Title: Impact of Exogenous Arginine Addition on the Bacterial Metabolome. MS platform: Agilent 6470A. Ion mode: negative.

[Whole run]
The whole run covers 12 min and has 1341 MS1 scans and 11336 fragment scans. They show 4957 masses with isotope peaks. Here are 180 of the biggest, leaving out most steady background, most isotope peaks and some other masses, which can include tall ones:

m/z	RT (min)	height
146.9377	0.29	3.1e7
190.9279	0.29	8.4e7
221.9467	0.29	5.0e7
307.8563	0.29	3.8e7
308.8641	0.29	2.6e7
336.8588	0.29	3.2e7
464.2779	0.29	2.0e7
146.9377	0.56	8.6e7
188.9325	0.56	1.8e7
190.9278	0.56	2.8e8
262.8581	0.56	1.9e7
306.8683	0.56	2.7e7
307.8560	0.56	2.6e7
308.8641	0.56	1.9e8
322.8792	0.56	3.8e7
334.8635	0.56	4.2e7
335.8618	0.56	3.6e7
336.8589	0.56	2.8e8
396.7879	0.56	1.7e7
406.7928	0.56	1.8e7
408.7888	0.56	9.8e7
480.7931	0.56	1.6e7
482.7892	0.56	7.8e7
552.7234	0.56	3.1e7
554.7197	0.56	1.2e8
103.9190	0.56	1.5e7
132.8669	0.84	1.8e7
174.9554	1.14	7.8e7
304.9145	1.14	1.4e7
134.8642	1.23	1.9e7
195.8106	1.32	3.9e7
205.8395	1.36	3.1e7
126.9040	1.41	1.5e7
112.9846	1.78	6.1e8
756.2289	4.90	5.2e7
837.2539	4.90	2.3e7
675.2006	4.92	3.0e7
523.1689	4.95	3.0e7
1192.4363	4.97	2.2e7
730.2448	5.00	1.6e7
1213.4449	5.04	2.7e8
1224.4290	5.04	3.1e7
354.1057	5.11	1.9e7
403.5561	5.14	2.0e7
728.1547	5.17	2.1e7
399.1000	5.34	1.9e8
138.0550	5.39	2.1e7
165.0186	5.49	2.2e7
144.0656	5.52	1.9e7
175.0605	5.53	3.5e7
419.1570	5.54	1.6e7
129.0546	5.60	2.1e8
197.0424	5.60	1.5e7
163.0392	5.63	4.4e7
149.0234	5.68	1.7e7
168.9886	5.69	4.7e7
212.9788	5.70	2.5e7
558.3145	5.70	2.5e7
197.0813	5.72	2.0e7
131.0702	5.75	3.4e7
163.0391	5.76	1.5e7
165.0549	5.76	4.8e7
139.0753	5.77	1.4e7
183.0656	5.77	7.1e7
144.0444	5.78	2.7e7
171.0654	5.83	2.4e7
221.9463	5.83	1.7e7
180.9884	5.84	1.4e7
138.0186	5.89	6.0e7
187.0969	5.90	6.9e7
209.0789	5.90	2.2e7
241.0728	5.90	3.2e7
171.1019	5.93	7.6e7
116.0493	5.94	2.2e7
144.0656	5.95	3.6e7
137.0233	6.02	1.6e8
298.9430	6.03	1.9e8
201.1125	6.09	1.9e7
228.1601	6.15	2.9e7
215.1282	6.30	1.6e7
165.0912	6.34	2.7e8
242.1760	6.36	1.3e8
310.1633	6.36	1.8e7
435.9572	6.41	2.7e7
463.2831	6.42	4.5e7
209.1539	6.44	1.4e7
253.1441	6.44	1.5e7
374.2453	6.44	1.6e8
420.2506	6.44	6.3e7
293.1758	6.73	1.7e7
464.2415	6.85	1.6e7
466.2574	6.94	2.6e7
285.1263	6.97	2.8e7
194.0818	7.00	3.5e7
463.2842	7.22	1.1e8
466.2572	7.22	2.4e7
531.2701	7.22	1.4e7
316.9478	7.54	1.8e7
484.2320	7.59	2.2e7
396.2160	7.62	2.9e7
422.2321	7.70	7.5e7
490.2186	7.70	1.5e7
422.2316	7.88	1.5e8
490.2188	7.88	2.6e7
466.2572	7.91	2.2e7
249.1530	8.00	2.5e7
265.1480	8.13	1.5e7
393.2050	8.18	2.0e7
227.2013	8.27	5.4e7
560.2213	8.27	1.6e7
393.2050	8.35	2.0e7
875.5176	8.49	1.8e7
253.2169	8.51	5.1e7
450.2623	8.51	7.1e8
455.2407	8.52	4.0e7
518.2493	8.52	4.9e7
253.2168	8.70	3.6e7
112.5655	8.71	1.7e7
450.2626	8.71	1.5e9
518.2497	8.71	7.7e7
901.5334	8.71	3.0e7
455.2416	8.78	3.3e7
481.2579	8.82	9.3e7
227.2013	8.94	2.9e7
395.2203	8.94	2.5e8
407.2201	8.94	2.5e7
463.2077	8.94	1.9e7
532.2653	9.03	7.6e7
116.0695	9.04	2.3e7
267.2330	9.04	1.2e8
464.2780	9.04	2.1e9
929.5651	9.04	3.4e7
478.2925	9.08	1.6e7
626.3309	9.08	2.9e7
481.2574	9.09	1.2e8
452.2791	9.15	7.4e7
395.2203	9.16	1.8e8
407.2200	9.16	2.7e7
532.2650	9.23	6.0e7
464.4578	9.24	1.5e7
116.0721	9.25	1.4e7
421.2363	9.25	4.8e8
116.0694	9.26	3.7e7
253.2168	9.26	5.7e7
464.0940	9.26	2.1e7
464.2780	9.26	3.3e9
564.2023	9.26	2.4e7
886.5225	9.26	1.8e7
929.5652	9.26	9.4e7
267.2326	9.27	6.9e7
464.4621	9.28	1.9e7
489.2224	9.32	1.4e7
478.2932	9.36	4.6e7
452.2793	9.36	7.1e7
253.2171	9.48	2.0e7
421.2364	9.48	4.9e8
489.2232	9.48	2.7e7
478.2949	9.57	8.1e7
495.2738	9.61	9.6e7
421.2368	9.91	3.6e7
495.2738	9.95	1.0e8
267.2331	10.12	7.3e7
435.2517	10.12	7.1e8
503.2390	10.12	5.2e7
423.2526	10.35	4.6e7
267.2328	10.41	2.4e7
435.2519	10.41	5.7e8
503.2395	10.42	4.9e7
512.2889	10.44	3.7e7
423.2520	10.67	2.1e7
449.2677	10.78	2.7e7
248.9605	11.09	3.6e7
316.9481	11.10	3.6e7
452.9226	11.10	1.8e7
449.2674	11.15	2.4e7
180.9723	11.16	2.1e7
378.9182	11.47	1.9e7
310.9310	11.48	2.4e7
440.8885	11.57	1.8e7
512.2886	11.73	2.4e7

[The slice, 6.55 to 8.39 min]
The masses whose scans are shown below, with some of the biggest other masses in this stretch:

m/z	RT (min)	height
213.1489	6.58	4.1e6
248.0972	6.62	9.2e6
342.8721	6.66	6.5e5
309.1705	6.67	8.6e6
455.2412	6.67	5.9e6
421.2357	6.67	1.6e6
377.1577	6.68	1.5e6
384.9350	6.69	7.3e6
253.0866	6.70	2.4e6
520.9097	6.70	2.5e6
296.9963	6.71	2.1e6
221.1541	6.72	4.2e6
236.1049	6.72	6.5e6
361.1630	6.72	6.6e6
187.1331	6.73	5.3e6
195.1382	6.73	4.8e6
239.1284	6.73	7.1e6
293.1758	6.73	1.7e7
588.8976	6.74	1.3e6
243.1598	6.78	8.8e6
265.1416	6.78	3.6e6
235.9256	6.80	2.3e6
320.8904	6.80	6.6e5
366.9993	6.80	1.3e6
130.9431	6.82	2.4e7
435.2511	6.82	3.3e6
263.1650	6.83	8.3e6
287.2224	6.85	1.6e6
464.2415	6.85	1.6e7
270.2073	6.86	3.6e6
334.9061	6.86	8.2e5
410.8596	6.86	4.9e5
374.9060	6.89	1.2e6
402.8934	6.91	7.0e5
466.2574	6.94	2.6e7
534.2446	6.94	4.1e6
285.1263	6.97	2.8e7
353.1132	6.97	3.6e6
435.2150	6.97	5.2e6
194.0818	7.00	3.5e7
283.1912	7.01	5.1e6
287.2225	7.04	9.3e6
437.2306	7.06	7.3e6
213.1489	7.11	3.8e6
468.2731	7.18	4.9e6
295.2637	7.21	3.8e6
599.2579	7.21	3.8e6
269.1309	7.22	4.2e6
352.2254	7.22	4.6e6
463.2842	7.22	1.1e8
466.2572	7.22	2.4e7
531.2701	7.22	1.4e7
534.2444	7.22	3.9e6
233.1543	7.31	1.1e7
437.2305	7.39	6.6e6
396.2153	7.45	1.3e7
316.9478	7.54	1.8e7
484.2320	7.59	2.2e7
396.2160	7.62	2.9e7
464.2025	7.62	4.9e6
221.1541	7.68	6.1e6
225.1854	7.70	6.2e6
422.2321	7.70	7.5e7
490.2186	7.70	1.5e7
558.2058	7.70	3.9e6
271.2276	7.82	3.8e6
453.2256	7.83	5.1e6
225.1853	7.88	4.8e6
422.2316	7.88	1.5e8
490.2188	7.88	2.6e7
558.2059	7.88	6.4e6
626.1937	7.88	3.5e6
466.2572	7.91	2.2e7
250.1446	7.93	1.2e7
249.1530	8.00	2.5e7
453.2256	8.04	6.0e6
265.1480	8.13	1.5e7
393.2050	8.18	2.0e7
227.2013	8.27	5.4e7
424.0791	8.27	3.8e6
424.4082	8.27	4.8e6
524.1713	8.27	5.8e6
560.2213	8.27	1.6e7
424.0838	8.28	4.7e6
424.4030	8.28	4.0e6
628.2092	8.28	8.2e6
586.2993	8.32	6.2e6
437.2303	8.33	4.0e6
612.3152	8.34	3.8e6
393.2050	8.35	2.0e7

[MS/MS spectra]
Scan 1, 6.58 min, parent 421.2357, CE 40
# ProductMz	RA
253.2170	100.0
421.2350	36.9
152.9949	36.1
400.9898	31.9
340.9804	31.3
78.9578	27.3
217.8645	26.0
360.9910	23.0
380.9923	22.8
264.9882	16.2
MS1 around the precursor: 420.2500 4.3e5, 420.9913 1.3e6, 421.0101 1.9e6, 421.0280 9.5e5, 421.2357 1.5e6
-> Ion C20H38O7P-, likely [M-H]- of C20H39O7P; structure open. Much of the strong signal is not assigned to this ion. The spectrum may be mixed.

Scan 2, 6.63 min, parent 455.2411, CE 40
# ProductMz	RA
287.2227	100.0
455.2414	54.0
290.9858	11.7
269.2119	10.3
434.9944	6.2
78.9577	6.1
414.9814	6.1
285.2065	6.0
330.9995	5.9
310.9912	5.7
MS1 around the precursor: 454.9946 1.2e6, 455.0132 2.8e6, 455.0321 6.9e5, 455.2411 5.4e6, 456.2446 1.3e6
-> Ion C20H40O9P-, likely [M+CH3COO]- of C18H37O7P; structure open. (p = 0.83). Likely class: Glycerophospholipids. Another ion of the same compound would help confirm this.
Peak assignments: m/z 78.9577 O3P-; m/z 269.2119 C16H29O3-; m/z 285.2065 C16H29O4-; m/z 287.2227 C16H31O4-; m/z 455.2414 C20H40O9P- (precursor)

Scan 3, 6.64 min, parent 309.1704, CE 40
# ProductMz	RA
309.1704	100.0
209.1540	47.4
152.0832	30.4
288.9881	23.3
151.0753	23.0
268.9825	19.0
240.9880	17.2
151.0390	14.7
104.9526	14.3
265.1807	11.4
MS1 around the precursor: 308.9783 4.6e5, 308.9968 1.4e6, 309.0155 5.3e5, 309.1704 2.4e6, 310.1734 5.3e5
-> Ion C17H25O5-, likely [M-H]- of C17H26O5; structure open. (p = 0.87) The spectrum may be mixed.
Peak assignments: m/z 151.0390 C8H7O3-; m/z 151.0753 C9H11O2-; m/z 209.1540 C13H21O2-; m/z 265.1807 C16H25O3- loss of CO2; m/z 309.1704 C17H25O5- (precursor)

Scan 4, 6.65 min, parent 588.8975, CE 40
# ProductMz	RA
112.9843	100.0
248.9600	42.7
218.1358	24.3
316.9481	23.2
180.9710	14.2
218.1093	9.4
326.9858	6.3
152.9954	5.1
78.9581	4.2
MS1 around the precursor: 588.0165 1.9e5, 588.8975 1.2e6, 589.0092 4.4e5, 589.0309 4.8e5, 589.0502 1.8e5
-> Reads as inorganic or metal-containing ion. (p = 0.80)

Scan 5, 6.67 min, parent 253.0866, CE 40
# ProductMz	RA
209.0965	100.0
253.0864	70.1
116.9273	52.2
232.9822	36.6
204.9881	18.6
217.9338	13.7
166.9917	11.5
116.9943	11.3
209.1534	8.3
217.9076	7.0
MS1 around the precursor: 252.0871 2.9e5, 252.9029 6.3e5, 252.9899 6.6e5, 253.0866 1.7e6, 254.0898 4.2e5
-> Ion C16H13O3-, likely [M-H]- of C16H14O3; structure open. The spectrum may be mixed.

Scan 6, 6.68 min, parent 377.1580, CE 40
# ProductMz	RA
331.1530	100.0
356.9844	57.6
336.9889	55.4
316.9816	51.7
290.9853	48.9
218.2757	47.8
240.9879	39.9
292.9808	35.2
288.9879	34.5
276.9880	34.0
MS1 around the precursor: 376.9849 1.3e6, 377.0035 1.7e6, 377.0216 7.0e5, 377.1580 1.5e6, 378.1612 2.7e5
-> Elutes with scan 3, and the two masses fit one molecule, C17H26O5, as [M-H]- there and [M-H+HCOONa]- here. Without that clue: The ion is C18H24F3O5-. Another ion of the same compound would help confirm this. Much of the strong signal is not assigned to this ion. The spectrum may be mixed.

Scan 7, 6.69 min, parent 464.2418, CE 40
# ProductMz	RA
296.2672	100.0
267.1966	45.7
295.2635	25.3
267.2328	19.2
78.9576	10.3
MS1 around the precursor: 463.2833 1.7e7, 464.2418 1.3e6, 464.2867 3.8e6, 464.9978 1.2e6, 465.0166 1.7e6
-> Likely the lipid PE 16:1 (C21H40NO8P, [M-H]-). (p = 0.85) The spectrum may be mixed.
Peak assignments: m/z 78.9576 O3P-; m/z 267.1966 C16H27O3-; m/z 267.2328 C17H31O2-; m/z 295.2635 C19H35O2-

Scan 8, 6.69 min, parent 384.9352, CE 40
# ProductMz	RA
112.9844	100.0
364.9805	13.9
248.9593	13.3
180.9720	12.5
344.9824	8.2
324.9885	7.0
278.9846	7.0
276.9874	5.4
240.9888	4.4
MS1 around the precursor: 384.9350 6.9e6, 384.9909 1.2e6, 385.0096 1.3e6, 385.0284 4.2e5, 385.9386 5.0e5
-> Probably not a sample metabolite as such: salt cluster ion, C6O6F9Na2-. (p = 0.96)

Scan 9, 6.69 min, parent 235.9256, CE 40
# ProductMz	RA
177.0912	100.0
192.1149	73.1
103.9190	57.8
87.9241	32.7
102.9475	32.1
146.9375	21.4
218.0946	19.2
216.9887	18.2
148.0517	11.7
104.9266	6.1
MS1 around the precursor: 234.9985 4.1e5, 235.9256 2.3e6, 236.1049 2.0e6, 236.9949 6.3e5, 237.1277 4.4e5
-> Probably not a sample metabolite as such: iron adduct ion, FeC4H4O8-. (p = 0.58)

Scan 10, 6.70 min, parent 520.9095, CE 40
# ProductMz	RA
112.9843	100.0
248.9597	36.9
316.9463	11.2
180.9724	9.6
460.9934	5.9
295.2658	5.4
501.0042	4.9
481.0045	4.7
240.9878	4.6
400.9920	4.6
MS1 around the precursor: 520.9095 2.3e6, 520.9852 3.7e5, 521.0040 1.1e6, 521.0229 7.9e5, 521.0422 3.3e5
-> Reads as inorganic or metal-containing ion. (p = 0.80) The spectrum may be mixed.

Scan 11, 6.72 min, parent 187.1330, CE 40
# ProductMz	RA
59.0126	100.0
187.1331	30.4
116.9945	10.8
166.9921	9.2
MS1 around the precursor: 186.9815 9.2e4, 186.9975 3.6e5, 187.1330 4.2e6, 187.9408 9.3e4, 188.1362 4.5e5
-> Ion C10H19O3-, likely [M-H]- of C10H20O3; structure open. (p = 0.90).
Candidates for C10H20O3 [M-H]-, with the chance of each: 3-Hydroxydecanoic acid, CCCCCCCC(O)CC(=O)O: 0.27; other: 0.73
Peak assignments: m/z 59.0126 C2H3O2-; m/z 187.1331 C10H19O3- (precursor)

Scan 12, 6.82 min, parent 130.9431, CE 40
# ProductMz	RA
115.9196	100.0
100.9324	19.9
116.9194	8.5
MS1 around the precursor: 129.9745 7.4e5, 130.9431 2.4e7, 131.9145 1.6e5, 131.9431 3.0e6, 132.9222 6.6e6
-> Reads as inorganic or metal-containing ion. (p = 0.80)

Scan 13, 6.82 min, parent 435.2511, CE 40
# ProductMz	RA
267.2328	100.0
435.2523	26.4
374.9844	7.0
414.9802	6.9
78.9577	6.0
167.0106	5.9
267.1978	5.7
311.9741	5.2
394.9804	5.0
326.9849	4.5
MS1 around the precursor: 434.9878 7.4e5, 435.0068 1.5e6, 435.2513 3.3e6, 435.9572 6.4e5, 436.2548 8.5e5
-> Ion C21H40O7P-, likely [M-H]- of C21H41O7P; structure open. (p = 0.86) Likely class: Glycerophospholipids. A better scan would help confirm this. The spectrum may be mixed.
Candidates for C21H41O7P [M-H]-, with the chance of each: CCCCCCCC=CCCCCCCCC(=O)OCC(O)COP(=O)(O)OC (in silico): 0.10; other: 0.90
Peak assignments: m/z 78.9577 O3P-; m/z 167.0106 C4H8O5P-; m/z 267.2328 C17H31O2-; m/z 435.2523 C21H40O7P- (precursor)

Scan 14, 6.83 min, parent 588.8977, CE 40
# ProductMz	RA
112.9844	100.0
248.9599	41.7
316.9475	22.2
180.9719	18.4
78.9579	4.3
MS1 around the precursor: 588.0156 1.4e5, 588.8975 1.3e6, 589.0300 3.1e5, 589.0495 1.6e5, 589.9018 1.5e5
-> Reads as inorganic or metal-containing ion. (p = 0.80)

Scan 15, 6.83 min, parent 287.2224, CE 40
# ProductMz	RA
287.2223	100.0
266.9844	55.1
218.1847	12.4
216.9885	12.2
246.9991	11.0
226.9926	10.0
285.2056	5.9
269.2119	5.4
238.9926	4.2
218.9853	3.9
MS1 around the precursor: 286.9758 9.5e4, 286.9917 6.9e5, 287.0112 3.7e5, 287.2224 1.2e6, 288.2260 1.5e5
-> Ion formula probably C16H31O4-. The spectrum may be mixed.

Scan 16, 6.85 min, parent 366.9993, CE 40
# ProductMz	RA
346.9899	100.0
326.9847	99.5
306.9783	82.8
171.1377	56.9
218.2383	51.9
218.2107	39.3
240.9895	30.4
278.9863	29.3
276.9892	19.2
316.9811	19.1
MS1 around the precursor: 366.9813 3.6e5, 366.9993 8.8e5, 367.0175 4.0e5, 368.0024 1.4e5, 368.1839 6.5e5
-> Mass differences fit HF to 346.9899, C2H4O2 to 306.9783. The spectrum may be mixed.

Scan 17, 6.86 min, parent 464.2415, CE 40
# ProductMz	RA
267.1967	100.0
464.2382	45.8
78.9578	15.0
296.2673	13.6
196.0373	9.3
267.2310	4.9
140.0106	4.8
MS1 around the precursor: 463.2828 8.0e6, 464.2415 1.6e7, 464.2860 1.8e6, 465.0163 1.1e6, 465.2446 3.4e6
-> Likely the lipid PE 16:1 (C21H40NO8P, [M-H]-). (p = 0.88).
Peak assignments: m/z 78.9578 O3P-; m/z 140.0106 C2H7NO4P-; m/z 267.1967 C16H27O3-; m/z 267.2310 C17H31O2-; m/z 464.2382 C21H39NO8P- (precursor)

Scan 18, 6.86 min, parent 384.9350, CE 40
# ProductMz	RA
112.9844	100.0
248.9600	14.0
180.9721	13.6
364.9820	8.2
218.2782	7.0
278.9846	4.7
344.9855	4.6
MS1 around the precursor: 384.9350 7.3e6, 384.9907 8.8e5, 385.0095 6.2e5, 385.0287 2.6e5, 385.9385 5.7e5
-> Probably not a sample metabolite as such: salt cluster ion, C6O6F9Na2-. (p = 0.96)

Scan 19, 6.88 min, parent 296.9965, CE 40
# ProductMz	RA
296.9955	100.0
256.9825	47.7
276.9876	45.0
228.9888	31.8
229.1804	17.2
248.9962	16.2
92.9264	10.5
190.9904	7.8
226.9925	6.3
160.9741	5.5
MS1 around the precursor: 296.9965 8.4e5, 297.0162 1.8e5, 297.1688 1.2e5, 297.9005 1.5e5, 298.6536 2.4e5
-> Reads as inorganic or metal-containing ion. A better scan would help confirm this. (p = 0.78)

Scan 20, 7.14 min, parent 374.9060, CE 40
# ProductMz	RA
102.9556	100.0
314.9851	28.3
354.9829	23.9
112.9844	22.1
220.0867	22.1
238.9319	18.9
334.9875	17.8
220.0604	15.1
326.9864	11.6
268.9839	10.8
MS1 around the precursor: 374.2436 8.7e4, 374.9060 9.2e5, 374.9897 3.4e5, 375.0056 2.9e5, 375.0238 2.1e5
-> Reads as inorganic or metal-containing ion. A better scan would help confirm this. (p = 0.78) The spectrum may be mixed.

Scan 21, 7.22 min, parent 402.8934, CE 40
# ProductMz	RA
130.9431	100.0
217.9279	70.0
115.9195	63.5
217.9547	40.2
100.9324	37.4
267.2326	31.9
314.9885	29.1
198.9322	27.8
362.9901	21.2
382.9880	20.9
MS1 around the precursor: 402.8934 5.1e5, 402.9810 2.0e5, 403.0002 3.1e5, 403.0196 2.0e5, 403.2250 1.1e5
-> Reads as inorganic or metal-containing ion. (p = 0.80) The spectrum may be mixed.

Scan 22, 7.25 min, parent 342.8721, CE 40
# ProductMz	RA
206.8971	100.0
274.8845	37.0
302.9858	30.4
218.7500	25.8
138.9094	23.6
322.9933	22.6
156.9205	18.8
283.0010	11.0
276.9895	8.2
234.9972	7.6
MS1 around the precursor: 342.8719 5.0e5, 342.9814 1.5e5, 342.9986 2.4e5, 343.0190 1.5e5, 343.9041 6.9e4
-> Reads as inorganic or metal-containing ion. (p = 0.80) The spectrum may be mixed.

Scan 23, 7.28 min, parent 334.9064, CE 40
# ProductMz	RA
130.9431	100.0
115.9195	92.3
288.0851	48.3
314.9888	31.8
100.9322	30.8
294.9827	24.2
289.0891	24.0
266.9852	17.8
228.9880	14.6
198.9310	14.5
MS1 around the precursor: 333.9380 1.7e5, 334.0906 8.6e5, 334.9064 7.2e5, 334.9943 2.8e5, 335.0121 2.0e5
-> Reads as inorganic or metal-containing ion. A better scan would help confirm this. (p = 0.78)

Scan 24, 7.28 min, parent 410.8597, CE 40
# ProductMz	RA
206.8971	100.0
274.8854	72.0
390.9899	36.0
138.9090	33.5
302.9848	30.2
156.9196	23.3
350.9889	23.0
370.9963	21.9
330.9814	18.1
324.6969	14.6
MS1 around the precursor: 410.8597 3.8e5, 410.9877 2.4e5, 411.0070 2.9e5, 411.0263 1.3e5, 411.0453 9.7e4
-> Reads as inorganic or metal-containing ion. (p = 0.80) The spectrum may be mixed.

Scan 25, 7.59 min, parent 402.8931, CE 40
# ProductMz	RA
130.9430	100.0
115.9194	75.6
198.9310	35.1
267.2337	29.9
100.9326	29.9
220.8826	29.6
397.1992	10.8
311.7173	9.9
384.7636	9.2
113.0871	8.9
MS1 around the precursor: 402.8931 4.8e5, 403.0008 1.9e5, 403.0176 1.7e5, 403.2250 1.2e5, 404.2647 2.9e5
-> Reads as inorganic or metal-containing ion. (p = 0.80) The spectrum may be mixed.

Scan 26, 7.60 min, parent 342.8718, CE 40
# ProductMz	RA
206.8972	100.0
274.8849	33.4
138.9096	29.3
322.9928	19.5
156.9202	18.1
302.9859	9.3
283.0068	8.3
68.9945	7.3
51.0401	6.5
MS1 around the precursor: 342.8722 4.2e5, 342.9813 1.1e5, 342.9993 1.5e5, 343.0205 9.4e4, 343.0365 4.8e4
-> Reads as inorganic or metal-containing ion. (p = 0.80)

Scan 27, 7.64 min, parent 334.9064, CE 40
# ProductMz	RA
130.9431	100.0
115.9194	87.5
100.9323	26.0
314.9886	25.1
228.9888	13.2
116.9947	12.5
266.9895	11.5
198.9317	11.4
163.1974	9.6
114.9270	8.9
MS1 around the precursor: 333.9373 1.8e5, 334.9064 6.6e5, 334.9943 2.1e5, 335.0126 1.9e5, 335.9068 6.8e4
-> Reads as inorganic or metal-containing ion. (p = 0.80)

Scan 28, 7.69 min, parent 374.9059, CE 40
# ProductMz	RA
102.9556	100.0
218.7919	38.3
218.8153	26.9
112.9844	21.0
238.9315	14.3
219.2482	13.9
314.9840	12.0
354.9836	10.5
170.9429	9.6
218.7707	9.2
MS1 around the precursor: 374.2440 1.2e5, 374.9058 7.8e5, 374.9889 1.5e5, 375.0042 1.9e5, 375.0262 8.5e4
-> Reads as inorganic or metal-containing ion. (p = 0.65)

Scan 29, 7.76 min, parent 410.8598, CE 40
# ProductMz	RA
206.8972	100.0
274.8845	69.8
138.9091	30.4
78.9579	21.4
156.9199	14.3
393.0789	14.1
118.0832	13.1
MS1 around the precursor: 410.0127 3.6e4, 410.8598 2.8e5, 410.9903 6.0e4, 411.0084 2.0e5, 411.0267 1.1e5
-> Reads as inorganic or metal-containing ion. (p = 0.80) The spectrum may be mixed.

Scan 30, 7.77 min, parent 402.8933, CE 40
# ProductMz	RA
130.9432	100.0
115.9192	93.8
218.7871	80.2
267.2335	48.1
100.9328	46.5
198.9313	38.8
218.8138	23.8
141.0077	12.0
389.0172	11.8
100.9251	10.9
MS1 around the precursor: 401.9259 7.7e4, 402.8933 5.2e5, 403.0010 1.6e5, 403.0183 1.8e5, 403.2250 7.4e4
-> Reads as inorganic or metal-containing ion. (p = 0.80)

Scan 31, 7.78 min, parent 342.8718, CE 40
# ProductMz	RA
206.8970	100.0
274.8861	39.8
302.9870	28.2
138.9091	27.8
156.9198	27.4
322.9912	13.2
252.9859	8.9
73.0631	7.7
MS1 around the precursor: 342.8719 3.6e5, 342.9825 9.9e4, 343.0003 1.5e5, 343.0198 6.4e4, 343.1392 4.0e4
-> Reads as inorganic or metal-containing ion. (p = 0.80)

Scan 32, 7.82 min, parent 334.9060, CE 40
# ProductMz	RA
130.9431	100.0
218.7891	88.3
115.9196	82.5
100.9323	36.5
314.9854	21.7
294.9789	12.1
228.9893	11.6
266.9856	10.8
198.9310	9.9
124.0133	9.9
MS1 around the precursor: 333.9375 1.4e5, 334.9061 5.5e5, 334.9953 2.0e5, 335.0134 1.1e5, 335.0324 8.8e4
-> Reads as inorganic or metal-containing ion. (p = 0.80)

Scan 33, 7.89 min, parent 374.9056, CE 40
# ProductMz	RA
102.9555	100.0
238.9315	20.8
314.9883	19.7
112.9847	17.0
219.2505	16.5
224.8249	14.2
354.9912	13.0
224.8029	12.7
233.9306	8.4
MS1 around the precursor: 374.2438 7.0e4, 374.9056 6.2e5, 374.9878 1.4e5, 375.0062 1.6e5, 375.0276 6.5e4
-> Reads as inorganic or metal-containing ion. A better scan would help confirm this. (p = 0.78)

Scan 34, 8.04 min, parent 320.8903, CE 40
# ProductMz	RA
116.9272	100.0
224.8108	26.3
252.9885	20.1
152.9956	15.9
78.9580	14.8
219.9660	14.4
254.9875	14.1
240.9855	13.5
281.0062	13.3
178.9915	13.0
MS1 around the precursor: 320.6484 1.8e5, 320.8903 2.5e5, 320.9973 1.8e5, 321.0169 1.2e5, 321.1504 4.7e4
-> Reads as inorganic or metal-containing ion. (p = 0.65) The spectrum may be mixed.

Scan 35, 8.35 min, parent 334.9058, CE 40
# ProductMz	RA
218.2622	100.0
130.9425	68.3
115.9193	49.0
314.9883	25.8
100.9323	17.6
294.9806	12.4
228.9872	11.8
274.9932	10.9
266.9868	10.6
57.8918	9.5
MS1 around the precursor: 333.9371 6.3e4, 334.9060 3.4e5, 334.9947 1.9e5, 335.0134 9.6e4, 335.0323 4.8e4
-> Reads as inorganic or metal-containing ion. A better scan would help confirm this. (p = 0.78)

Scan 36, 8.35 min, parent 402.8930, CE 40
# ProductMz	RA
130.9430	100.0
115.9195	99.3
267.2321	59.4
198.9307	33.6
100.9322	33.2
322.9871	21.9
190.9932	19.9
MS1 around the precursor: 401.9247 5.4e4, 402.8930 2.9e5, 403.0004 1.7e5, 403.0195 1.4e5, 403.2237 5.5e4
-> Reads as inorganic or metal-containing ion. (p = 0.80) The spectrum may be mixed.

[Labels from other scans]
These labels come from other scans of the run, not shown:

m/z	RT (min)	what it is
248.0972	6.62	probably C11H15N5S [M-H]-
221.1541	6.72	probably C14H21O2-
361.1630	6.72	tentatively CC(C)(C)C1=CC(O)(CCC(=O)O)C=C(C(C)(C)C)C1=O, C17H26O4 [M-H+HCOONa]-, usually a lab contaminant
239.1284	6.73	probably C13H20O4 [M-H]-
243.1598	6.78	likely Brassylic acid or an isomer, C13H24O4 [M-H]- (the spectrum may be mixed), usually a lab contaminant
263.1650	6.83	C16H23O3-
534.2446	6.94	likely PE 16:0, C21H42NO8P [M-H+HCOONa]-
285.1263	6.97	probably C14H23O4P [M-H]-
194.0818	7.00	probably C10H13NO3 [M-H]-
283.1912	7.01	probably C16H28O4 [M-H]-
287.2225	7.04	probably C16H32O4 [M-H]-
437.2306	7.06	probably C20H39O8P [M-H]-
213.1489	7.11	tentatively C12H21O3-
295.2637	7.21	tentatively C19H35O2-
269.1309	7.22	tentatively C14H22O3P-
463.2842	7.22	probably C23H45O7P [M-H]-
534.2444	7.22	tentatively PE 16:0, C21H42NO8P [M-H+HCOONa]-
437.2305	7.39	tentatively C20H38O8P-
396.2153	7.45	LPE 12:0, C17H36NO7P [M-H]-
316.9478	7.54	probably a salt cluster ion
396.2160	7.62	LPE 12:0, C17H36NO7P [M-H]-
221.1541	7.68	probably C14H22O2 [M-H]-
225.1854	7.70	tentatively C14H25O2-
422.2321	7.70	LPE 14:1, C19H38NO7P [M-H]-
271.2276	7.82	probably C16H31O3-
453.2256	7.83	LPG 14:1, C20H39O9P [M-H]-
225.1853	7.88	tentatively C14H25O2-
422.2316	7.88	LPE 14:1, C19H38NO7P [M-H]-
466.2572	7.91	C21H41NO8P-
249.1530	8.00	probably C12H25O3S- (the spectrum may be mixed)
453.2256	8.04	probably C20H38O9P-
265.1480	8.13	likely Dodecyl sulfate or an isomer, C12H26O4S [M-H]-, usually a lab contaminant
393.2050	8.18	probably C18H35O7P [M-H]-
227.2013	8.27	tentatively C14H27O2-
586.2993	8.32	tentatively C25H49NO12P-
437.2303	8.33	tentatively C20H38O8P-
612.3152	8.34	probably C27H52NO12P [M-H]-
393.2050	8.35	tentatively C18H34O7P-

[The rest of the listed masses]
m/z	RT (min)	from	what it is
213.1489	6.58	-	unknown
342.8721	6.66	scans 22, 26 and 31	probably an inorganic or metal-containing ion
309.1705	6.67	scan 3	probably C17H26O5 [M-H]- (the spectrum may be mixed)
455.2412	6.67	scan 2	probably C18H37O7P [M+CH3COO]-
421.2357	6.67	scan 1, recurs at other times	probably C20H39O7P [M-H]- (the spectrum may be mixed) (perhaps background, or a peak's tail)
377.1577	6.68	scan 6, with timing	probably C18H24F3O5- (the spectrum may be mixed), though it may just be [M-H+HCOONa]- of the molecule that gives 309.1705 (C17H26O5)
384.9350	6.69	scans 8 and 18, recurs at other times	probably a salt cluster ion (perhaps background, or a peak's tail)
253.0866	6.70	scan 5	probably C16H14O3 [M-H]- (the spectrum may be mixed)
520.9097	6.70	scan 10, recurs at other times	probably an inorganic or metal-containing ion (perhaps background, or a peak's tail)
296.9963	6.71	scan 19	probably an inorganic or metal-containing ion
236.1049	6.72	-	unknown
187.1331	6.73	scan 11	probably C10H20O3 [M-H]-
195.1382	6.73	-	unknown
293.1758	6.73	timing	probably [M-H]- of the molecule that gives 361.1630 (tentatively CC(C)(C)C1=CC(O)(CCC(=O)O)C=C(C(C)(C)C)C1=O), usually a lab contaminant
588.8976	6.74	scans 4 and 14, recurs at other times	probably an inorganic or metal-containing ion (perhaps background, or a peak's tail)
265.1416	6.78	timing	probably [M+Na-2H]- of the molecule that gives 243.1598 (likely Brassylic acid or an isomer), usually a lab contaminant
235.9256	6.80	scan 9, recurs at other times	probably an iron adduct ion (perhaps background, or a peak's tail)
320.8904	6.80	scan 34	probably an inorganic or metal-containing ion
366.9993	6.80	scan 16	unknown
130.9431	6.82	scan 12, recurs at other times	probably an inorganic or metal-containing ion (perhaps background, or a peak's tail)
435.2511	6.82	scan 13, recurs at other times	probably C21H41O7P [M-H]- (the spectrum may be mixed) (perhaps background, or a peak's tail)
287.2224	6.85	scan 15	tentatively C16H31O4- (the spectrum may be mixed)
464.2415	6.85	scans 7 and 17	likely PE 16:1, C21H40NO8P [M-H]- (the spectrum may be mixed)
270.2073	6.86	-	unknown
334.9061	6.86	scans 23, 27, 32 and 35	probably an inorganic or metal-containing ion
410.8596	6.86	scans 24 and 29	probably an inorganic or metal-containing ion
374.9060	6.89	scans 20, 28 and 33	probably an inorganic or metal-containing ion
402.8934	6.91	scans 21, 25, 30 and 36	probably an inorganic or metal-containing ion
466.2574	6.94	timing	probably [M-H]- of the molecule that gives 534.2446 (likely PE 16:0)
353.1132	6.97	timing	probably [M-H+HCOONa]- of the molecule that gives 285.1263 (C14H23O4P)
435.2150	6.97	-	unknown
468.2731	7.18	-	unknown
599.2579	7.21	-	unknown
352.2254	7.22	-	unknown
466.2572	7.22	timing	probably [M-H]- of the molecule that gives 534.2444 (tentatively PE 16:0)
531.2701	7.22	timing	probably [M-H+HCOONa]- of the molecule that gives 463.2842 (C23H45O7P)
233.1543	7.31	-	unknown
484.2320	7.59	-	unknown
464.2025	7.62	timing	probably [M-H+HCOONa]- of the molecule that gives 396.2160 (LPE 12:0)
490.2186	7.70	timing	probably [M-H+HCOONa]- of the molecule that gives 422.2321 (LPE 14:1)
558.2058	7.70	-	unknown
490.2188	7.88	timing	probably [M-H+HCOONa]- of the molecule that gives 422.2316 (LPE 14:1)
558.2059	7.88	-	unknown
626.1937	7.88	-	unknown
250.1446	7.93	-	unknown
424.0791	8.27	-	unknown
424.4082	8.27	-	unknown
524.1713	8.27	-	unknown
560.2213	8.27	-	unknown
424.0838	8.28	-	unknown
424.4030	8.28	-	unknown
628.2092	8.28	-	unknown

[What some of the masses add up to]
- At 6.72 min, 2 masses probably come from one molecule, tentatively CC(C)(C)C1=CC(O)(CCC(=O)O)C=C(C(C)(C)C)C1=O (C17H26O4), usually a lab contaminant: 361.1630 [M-H+HCOONa]- and 293.1758 [M-H]-.
- At 6.78 min, 2 masses probably come from one molecule, likely Brassylic acid or an isomer (C13H24O4), usually a lab contaminant: 243.1598 [M-H]- and 265.1416 [M+Na-2H]-.
- At 6.94 min, 2 masses probably come from one molecule, likely PE 16:0 (C21H42NO8P): 534.2446 [M-H+HCOONa]- and 466.2574 [M-H]-.
- At 6.97 min, 2 masses probably come from one molecule, C14H23O4P: 285.1263 [M-H]- and 353.1132 [M-H+HCOONa]-.
- At 7.22 min, 2 masses probably come from one molecule, tentatively PE 16:0 (C21H42NO8P): 534.2444 [M-H+HCOONa]- and 466.2572 [M-H]-.
- At 7.22 min, 2 masses probably come from one molecule, C23H45O7P: 463.2842 [M-H]- and 531.2701 [M-H+HCOONa]-.
- At 7.62 min, 2 masses probably come from one molecule, LPE 12:0 (C17H36NO7P): 396.2160 [M-H]- and 464.2025 [M-H+HCOONa]-.
- At 7.70 min, 2 masses probably come from one molecule, LPE 14:1 (C19H38NO7P): 422.2321 [M-H]- and 490.2186 [M-H+HCOONa]-.
- At 7.88 min, 2 masses probably come from one molecule, LPE 14:1 (C19H38NO7P): 422.2316 [M-H]- and 490.2188 [M-H+HCOONa]-.